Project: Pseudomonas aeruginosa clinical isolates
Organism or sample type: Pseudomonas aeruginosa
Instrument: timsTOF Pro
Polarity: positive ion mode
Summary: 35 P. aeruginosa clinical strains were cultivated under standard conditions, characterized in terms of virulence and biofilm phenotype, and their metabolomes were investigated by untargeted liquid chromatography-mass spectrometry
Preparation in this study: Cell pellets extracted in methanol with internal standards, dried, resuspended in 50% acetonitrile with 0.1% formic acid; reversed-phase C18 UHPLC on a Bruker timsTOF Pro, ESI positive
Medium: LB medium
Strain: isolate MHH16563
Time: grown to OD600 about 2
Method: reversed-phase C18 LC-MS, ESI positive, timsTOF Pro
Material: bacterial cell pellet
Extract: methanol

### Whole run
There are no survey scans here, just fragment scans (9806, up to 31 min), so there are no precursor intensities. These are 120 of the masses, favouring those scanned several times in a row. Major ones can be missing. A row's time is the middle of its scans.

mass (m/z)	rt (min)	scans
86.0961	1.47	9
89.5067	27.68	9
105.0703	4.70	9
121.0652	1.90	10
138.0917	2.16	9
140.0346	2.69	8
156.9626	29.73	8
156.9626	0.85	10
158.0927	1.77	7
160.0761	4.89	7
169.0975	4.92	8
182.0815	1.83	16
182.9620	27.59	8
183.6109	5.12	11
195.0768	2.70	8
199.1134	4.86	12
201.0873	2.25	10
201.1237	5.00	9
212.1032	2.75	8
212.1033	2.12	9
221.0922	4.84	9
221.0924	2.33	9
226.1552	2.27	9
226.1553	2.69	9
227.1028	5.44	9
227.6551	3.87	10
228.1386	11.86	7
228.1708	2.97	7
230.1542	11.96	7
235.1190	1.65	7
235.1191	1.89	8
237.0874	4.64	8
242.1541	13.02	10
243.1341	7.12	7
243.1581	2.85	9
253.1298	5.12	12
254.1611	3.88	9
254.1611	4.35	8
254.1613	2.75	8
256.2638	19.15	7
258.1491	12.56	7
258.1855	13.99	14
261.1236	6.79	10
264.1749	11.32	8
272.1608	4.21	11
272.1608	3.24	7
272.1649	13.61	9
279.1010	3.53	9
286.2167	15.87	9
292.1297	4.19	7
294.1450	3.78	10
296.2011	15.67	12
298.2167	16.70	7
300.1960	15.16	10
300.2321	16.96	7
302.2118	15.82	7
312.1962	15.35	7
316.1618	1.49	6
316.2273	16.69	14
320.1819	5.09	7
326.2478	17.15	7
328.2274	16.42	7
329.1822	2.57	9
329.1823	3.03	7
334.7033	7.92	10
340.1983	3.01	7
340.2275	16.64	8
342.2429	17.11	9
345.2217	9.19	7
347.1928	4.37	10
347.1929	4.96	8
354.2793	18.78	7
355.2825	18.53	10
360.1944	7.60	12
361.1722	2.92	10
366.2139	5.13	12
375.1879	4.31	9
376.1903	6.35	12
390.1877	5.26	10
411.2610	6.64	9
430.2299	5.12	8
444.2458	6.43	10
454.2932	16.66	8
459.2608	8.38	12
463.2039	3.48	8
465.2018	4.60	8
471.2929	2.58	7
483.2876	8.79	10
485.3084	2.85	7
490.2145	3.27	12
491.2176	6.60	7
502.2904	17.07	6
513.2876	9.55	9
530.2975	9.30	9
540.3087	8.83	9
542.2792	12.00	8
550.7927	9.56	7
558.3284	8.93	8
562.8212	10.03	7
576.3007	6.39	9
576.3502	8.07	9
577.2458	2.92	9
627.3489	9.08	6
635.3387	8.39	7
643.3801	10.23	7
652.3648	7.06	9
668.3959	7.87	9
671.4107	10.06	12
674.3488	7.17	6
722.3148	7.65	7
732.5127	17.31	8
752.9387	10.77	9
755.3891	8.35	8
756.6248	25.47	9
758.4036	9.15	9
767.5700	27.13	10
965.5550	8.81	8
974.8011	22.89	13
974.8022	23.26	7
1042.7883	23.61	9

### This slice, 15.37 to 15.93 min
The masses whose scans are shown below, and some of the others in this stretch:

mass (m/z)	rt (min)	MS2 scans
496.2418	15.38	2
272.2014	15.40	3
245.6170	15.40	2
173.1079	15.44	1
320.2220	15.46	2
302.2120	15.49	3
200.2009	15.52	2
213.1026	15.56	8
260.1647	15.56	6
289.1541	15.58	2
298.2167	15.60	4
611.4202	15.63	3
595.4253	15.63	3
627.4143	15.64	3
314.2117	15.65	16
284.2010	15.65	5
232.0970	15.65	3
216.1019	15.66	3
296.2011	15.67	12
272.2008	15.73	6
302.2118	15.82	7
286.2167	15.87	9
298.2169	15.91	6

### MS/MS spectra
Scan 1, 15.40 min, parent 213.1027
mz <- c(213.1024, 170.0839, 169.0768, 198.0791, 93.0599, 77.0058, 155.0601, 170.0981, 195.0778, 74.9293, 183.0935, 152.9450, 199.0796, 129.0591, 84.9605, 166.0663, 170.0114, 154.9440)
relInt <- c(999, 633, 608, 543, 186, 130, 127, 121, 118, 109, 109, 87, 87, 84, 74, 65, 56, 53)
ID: C13H13N2O+; most likely C13H12N2O as [M+H]+. No structure assigned. A better scan would help confirm this. Estimated probability 0.86.
Chance of each structure for C13H12N2O [M+H]+:
Harmine, COc1ccc2c(c1)[nH]c1c(C)nccc12, p=39%
6-Methoxyharman, COc1ccc2[nH]c3c(C)nccc3c2c1, p=8%
none of these, p=53%
Peaks:
155.0601 = C10H7N2+ (C3H6O lost)
166.0663 = C12H8N+ (CH5NO lost)
169.0768 = C11H9N2+ (C2H4O lost)
170.0839 = C11H10N2+•
198.0791 = C12H10N2O+•
213.1024 = C13H13N2O+ precursor

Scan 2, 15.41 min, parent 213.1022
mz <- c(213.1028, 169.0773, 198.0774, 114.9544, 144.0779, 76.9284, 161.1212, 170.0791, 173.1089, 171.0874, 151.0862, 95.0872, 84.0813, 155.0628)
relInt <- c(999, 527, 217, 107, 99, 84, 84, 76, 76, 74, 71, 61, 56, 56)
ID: The ion is C13H13N2O+. A better scan would help confirm this.

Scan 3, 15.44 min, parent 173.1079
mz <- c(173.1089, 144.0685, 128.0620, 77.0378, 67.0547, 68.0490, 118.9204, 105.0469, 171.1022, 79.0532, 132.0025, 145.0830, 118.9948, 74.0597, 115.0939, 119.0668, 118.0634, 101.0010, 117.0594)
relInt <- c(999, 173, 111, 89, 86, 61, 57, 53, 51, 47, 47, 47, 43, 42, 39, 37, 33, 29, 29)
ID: Ion formula probably C11H13N2+. A better scan would help confirm this.

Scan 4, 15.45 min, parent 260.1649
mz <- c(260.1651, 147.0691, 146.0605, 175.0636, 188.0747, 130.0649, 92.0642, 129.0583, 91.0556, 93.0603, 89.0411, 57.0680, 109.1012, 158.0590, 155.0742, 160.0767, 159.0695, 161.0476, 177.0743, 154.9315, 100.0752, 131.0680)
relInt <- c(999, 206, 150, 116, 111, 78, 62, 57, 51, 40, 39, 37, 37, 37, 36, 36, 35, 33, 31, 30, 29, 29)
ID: [M+H]+ of C16H21NO2; a weak lead is 2-heptyl-3-hydroxy-4(1H)-Quinolone, CCCCCCCc1nc2ccccc2c(O)c1O or something close to it. Estimated probability 0.58. Class: Quinolines and derivatives.
Chance of each structure for C16H21NO2 [M+H]+:
2-heptyl-3-hydroxy-4(1H)-Quinolone, CCCCCCCc1nc2ccccc2c(O)c1O, p=41%
none of these, p=59%
Peaks:
100.0752 = C5H10NO+
109.1012 = C8H13+
129.0583 = C9H7N+•
130.0649 = C9H8N+
146.0605 = C9H8NO+
147.0691 = C9H9NO+•
160.0767 = C10H10NO+
161.0476 = C9H7NO2+•
175.0636 = C10H9NO2+•
260.1651 = C16H22NO2+ precursor

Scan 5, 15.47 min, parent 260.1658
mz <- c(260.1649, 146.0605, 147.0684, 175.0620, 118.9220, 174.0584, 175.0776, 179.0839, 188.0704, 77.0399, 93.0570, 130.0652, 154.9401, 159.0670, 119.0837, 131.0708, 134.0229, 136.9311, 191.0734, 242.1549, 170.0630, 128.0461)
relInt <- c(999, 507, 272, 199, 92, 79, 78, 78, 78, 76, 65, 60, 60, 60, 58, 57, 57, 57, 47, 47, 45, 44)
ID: [M+H]+ of C16H21NO2; best candidate, uncertain: 2-heptyl-3-hydroxy-4(1H)-Quinolone, CCCCCCCc1nc2ccccc2c(O)c1O. Estimated probability 0.66. Class: Quinolines and derivatives. A better scan would help confirm this.
Chance of each structure for C16H21NO2 [M+H]+:
2-heptyl-3-hydroxy-4(1H)-Quinolone, CCCCCCCc1nc2ccccc2c(O)c1O, p=66%
none of these, p=34%
Peaks:
93.0570 = C6H7N+•
130.0652 = C9H8N+
146.0605 = C9H8NO+
147.0684 = C9H9NO+•
188.0704 = C11H10NO2+ (C5H12 lost)
242.1549 = C16H20NO+ (H2O lost)
260.1649 = C16H22NO2+ precursor

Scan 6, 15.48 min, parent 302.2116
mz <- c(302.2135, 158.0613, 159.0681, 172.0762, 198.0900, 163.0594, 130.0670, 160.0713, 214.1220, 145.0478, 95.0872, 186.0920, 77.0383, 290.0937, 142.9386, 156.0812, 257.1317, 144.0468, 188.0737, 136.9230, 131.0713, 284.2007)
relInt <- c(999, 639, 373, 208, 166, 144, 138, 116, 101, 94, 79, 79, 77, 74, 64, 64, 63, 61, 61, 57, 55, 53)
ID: C19H28NO2+; most likely C19H27NO2 as [M+H]+. No structure assigned. Estimated probability 0.84. Class: Quinolines and derivatives.
Peaks:
77.0383 = C6H5+
156.0812 = C11H10N+
158.0613 = C10H8NO+
159.0681 = C10H9NO+•
172.0762 = C11H10NO+
186.0920 = C12H12NO+
284.2007 = C19H26NO+ (H2O lost)
302.2135 = C19H28NO2+ precursor

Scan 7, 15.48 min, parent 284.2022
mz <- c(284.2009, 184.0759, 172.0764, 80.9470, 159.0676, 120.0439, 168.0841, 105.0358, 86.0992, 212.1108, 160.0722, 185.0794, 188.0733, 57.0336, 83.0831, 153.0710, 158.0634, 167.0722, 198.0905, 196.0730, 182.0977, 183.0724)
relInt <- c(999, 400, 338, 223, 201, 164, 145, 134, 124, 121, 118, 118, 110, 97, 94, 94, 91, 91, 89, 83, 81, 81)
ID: Fragments with one fitting formula: 57.0336 C3H5O+.

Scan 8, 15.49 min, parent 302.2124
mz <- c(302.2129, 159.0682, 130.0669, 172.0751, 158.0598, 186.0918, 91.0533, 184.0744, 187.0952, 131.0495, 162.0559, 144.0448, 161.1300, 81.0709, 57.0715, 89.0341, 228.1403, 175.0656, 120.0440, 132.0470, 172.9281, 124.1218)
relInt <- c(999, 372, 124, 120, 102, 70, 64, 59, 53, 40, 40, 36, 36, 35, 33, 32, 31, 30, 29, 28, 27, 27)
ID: C19H28NO2+; most likely C19H27NO2 as [M+H]+. No structure assigned. A better scan would help confirm this. Estimated probability 0.78.
Chance of each structure for C19H27NO2 [M+H]+:
2-(10-hydroxydecyl)-1H-quinolin-4-one, O=c1cc(CCCCCCCCCCO)[nH]c2ccccc12, p=18%
none of these, p=82%
Peaks:
81.0709 = C6H9+
120.0440 = C7H6NO+
131.0495 = C9H7O+
144.0448 = C9H6NO+
158.0598 = C10H8NO+
159.0682 = C10H9NO+•
162.0559 = C9H8NO2+
172.0751 = C11H10NO+
186.0918 = C12H12NO+
302.2129 = C19H28NO2+ precursor

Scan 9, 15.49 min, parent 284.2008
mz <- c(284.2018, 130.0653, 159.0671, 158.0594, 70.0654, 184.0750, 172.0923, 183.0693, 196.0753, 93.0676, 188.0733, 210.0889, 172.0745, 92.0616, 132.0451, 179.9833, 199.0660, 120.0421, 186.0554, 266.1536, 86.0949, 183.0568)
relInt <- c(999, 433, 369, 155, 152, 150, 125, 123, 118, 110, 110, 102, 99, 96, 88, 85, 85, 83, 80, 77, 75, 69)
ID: Fragments with one fitting formula: 130.0653 C9H8N+, 70.0654 C4H8N+.

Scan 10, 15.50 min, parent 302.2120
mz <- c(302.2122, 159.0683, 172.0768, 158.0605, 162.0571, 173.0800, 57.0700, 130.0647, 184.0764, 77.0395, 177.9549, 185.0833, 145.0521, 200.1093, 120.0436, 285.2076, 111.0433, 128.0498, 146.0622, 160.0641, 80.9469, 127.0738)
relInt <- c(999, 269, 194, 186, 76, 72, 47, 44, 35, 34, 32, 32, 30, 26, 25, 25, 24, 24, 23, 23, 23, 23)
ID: C19H28NO2+; most likely C19H27NO2 as [M+H]+. No structure assigned. Estimated probability 0.84. Class: Quinolines and derivatives.
Chance of each structure for C19H27NO2 [M+H]+:
2-(10-hydroxydecyl)-1H-quinolin-4-one, O=c1cc(CCCCCCCCCCO)[nH]c2ccccc12, p=20%
none of these, p=80%
Peaks:
57.0700 = C4H9+
77.0395 = C6H5+
111.0433 = C6H7O2+
128.0498 = C9H6N+
130.0647 = C9H8N+
145.0521 = C9H7NO+•
158.0605 = C10H8NO+
159.0683 = C10H9NO+•
172.0768 = C11H10NO+
185.0833 = C12H11NO+•
302.2122 = C19H28NO2+ precursor

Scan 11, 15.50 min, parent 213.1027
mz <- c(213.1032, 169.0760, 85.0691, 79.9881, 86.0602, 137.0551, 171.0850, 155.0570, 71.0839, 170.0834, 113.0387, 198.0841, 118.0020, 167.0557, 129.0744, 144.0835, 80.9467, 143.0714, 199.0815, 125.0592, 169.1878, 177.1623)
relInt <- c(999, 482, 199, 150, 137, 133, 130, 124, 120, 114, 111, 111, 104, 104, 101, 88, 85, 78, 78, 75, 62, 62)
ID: C13H13N2O+; most likely C13H12N2O as [M+H]+. No structure assigned.

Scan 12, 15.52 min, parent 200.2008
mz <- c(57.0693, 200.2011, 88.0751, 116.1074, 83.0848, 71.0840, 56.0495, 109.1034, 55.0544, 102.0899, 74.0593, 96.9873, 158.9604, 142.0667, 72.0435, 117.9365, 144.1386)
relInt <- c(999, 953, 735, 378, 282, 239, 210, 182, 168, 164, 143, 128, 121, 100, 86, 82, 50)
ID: C12H26NO+; most likely C12H25NO as [M+H]+. No structure assigned. A better scan would help confirm this. Estimated probability 0.84.
Chance of each structure for C12H25NO [M+H]+:
Dodecanamide, CCCCCCCCCCCC(N)=O, p=42%
none of these, p=58%
Peaks:
55.0544 = C4H7+
56.0495 = C3H6N+
57.0693 = C4H9+
74.0593 = C3H8NO+
83.0848 = C6H11+
88.0751 = C4H10NO+
116.1074 = C6H14NO+ (C6H12 lost)
144.1386 = C8H18NO+ (C4H8 lost)
200.2011 = C12H26NO+ precursor

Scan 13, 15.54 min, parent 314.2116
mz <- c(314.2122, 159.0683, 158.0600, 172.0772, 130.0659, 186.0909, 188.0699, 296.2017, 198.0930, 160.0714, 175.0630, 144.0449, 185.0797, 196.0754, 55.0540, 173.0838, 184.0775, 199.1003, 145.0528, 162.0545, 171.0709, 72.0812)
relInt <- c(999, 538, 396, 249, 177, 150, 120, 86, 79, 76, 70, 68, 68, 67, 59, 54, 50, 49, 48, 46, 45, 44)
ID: C20H28NO2+; most likely C20H27NO2 as [M+H]+. No structure assigned. Estimated probability 0.86. Class: Quinolines and derivatives.
Peaks:
55.0540 = C4H7+
72.0812 = C4H10N+
130.0659 = C9H8N+
144.0449 = C9H6NO+
158.0600 = C10H8NO+
159.0683 = C10H9NO+•
162.0545 = C9H8NO2+
173.0838 = C11H11NO+•
175.0630 = C10H9NO2+•
186.0909 = C12H12NO+
188.0699 = C11H10NO2+
296.2017 = C20H26NO+ (H2O lost)
314.2122 = C20H28NO2+ precursor

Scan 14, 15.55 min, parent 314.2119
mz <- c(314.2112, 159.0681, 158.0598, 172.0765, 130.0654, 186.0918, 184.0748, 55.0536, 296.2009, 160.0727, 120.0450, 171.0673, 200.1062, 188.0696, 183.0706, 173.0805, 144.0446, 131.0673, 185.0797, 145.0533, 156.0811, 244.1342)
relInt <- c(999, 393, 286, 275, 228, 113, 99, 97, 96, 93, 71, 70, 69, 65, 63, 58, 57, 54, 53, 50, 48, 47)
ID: C20H28NO2+; most likely C20H27NO2 as [M+H]+. No structure assigned. Estimated probability 0.86.
Peaks:
55.0536 = C4H7+
120.0450 = C7H6NO+
130.0654 = C9H8N+
144.0446 = C9H6NO+
145.0533 = C9H7NO+•
156.0811 = C11H10N+
158.0598 = C10H8NO+
159.0681 = C10H9NO+•
171.0673 = C11H9NO+•
172.0765 = C11H10NO+
186.0918 = C12H12NO+
244.1342 = C15H18NO2+ (C5H10 lost)
296.2009 = C20H26NO+ (H2O lost)
314.2112 = C20H28NO2+ precursor

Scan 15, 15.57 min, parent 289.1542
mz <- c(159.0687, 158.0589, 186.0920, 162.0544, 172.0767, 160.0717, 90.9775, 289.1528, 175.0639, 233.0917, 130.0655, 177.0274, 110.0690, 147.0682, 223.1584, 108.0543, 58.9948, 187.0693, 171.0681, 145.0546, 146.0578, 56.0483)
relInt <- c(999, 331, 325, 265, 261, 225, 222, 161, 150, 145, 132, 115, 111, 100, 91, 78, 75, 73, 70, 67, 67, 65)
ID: Ion formula probably C16H21N2O3+. A better scan would help confirm this. Estimated probability 0.65.
Peaks:
130.0655 = C9H8N+
147.0682 = C9H9NO+•
159.0687 = C10H9NO+•
162.0544 = C9H8NO2+
172.0767 = C11H10NO+
175.0639 = C10H9NO2+•
186.0920 = C12H12NO+
233.0917 = C12H13N2O3+ (C4H8 lost)
289.1528 = C16H21N2O3+ precursor

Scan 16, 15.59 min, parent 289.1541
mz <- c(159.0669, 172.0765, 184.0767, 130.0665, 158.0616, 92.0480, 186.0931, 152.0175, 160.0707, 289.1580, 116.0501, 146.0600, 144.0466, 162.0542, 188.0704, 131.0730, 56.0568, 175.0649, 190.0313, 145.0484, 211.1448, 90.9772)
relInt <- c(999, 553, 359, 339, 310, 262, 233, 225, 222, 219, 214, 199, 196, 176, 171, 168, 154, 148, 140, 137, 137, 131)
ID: Fragments with one fitting formula: 116.0501 C8H6N+.

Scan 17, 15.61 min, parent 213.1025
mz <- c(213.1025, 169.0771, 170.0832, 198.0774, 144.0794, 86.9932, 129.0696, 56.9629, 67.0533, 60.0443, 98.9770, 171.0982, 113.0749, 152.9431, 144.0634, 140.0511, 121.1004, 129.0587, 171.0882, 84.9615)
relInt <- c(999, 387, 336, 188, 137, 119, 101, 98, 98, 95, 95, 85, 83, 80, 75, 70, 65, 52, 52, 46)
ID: C13H13N2O+; most likely C13H12N2O as [M+H]+. No structure assigned.

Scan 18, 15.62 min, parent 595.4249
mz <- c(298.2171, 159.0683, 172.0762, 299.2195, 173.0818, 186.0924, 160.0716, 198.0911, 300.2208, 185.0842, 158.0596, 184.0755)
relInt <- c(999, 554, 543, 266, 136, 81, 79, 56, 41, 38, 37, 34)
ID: Ion formula probably C40H55N2O2+. Estimated probability 0.62.
Peaks:
159.0683 = C10H9NO+•
172.0762 = C11H10NO+
186.0924 = C12H12NO+
198.0911 = C13H12NO+
298.2171 = C20H28NO+

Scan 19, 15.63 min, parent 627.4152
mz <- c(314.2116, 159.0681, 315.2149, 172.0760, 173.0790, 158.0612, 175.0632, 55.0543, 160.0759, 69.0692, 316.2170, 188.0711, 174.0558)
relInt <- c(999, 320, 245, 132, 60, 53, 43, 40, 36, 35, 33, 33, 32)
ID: Ion formula probably C40H55N2O4+. This ion alone may not settle the call. Estimated probability 0.79.
Peaks:
55.0543 = C4H7+
158.0612 = C10H8NO+
159.0681 = C10H9NO+•
172.0760 = C11H10NO+
314.2116 = C20H28NO2+

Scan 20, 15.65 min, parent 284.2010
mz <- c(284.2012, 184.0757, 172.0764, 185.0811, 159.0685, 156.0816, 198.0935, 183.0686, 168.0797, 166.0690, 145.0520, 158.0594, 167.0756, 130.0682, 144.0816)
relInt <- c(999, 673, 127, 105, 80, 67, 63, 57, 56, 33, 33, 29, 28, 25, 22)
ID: Candidate ion formulas, none certain: C19H26NO+, score 0.92. If right, neutral C19H25NO, [M+H]+. Assuming C19H26NO+: peaks explained: 184.0757 C12H10NO+, 172.0764 C11H10NO+, 158.0594 C10H8NO+, 156.0816 C11H10N+.

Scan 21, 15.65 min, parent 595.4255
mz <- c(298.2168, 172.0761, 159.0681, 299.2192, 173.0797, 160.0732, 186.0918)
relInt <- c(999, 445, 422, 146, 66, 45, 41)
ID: Ion formula probably C40H55N2O2+. Estimated probability 0.62.
Peaks:
159.0681 = C10H9NO+•
172.0761 = C11H10NO+
186.0918 = C12H12NO+
298.2168 = C20H28NO+

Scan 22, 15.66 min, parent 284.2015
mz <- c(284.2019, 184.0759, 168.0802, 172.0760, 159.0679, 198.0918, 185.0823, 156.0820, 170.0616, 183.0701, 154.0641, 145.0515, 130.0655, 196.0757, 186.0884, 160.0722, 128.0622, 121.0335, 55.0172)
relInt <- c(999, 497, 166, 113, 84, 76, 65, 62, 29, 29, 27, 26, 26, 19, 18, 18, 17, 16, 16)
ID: Fragments with one fitting formula: 130.0655 C9H8N+.

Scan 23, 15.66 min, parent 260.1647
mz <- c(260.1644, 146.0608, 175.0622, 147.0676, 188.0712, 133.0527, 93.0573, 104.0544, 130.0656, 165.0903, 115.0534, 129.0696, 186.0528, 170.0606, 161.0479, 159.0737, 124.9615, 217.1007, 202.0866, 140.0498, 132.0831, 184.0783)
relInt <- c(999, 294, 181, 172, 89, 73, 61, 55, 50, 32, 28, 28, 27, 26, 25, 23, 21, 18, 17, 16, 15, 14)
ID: [M+H]+ of C16H21NO2; best candidate, uncertain: 2-heptyl-3-hydroxy-4(1H)-Quinolone, CCCCCCCc1nc2ccccc2c(O)c1O. Estimated probability 0.69. Class: Quinolines and derivatives.
Chance of each structure for C16H21NO2 [M+H]+:
2-heptyl-3-hydroxy-4(1H)-Quinolone, CCCCCCCc1nc2ccccc2c(O)c1O, p=69%
none of these, p=31%
Peaks:
93.0573 = C6H7N+•
115.0534 = C9H7+
129.0696 = C10H9+
130.0656 = C9H8N+
133.0527 = C8H7NO+•
140.0498 = C10H6N+
146.0608 = C9H8NO+
147.0676 = C9H9NO+•
175.0622 = C10H9NO2+•
188.0712 = C11H10NO2+ (C5H12 lost)
202.0866 = C12H12NO2+ (C4H10 lost)
260.1644 = C16H22NO2+ precursor

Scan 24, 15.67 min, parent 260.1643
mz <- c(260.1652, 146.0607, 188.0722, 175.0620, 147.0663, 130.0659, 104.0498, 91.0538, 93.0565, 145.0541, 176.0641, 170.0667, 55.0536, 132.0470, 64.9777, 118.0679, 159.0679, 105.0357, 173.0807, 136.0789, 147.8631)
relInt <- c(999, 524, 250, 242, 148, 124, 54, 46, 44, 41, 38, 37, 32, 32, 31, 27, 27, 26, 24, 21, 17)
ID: Likely 2-heptyl-3-hydroxy-4(1H)-Quinolone, CCCCCCCc1nc2ccccc2c(O)c1O (C16H21NO2, [M+H]+). A better scan would help confirm this. Estimated probability 0.76.
Chance of each structure for C16H21NO2 [M+H]+:
2-heptyl-3-hydroxy-4(1H)-Quinolone, CCCCCCCc1nc2ccccc2c(O)c1O, p=76%
none of these, p=24%
Peaks:
55.0536 = C4H7+
91.0538 = C7H7+
104.0498 = C7H6N+
130.0659 = C9H8N+
146.0607 = C9H8NO+
260.1652 = C16H22NO2+ precursor

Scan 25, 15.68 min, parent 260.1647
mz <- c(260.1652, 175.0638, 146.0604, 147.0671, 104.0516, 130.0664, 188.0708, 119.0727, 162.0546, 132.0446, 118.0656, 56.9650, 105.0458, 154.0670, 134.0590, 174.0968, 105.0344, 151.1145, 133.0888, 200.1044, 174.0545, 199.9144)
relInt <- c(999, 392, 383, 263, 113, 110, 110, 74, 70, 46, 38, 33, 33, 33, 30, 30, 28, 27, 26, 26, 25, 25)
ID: [M+H]+ of C16H21NO2; best candidate, uncertain: 2-heptyl-3-hydroxy-4(1H)-Quinolone, CCCCCCCc1nc2ccccc2c(O)c1O. Estimated probability 0.69. Class: Quinolines and derivatives.
Chance of each structure for C16H21NO2 [M+H]+:
2-heptyl-3-hydroxy-4(1H)-Quinolone, CCCCCCCc1nc2ccccc2c(O)c1O, p=69%
none of these, p=31%
Peaks:
105.0344 = C7H5O+
118.0656 = C8H8N+
119.0727 = C8H9N+•
132.0446 = C8H6NO+
146.0604 = C9H8NO+
147.0671 = C9H9NO+•
162.0546 = C9H8NO2+ (C7H14 lost)
174.0545 = C10H8NO2+ (C6H14 lost)
175.0638 = C10H9NO2+•
188.0708 = C11H10NO2+ (C5H12 lost)
260.1652 = C16H22NO2+ precursor

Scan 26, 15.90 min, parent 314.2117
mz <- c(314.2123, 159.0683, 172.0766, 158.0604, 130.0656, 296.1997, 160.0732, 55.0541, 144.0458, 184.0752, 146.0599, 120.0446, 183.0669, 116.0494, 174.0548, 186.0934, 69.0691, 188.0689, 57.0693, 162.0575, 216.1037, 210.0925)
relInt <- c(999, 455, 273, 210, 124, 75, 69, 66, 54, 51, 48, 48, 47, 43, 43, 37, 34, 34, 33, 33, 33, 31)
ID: C20H28NO2+; most likely C20H27NO2 as [M+H]+. No structure assigned. Estimated probability 0.89. Class: Quinolines and derivatives.
Peaks:
55.0541 = C4H7+
57.0693 = C4H9+
69.0691 = C5H9+
116.0494 = C8H6N+
120.0446 = C7H6NO+
130.0656 = C9H8N+
146.0599 = C9H8NO+
158.0604 = C10H8NO+
159.0683 = C10H9NO+•
172.0766 = C11H10NO+
174.0548 = C10H8NO2+
184.0752 = C12H10NO+
314.2123 = C20H28NO2+ precursor

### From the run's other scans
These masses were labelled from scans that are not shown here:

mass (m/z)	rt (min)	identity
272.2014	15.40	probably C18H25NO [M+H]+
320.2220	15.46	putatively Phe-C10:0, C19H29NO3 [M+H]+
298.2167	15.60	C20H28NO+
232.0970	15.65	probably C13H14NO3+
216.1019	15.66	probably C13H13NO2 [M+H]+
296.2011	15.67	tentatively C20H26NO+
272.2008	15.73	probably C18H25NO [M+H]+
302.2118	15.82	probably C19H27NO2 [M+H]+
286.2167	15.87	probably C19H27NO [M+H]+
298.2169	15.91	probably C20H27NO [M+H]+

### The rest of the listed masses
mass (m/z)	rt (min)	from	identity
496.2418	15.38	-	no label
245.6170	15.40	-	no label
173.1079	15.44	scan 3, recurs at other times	tentatively C11H13N2+ (perhaps background, or a peak's tail)
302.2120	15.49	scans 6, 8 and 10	probably C19H27NO2 [M+H]+
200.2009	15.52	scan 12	probably C12H25NO [M+H]+
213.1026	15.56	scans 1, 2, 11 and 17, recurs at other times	probably C13H12N2O [M+H]+ (perhaps background, or a peak's tail)
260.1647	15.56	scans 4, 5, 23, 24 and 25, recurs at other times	likely 2-heptyl-3-hydroxy-4(1H)-Quinolone, C16H21NO2 [M+H]+ (perhaps background, or a peak's tail)
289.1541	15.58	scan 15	tentatively C16H21N2O3+
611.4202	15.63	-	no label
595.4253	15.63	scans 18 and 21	tentatively C40H55N2O2+
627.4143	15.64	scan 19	tentatively C40H55N2O4+
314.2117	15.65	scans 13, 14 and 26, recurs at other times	probably C20H27NO2 [M+H]+ (perhaps background, or a peak's tail)
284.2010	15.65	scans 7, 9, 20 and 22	no label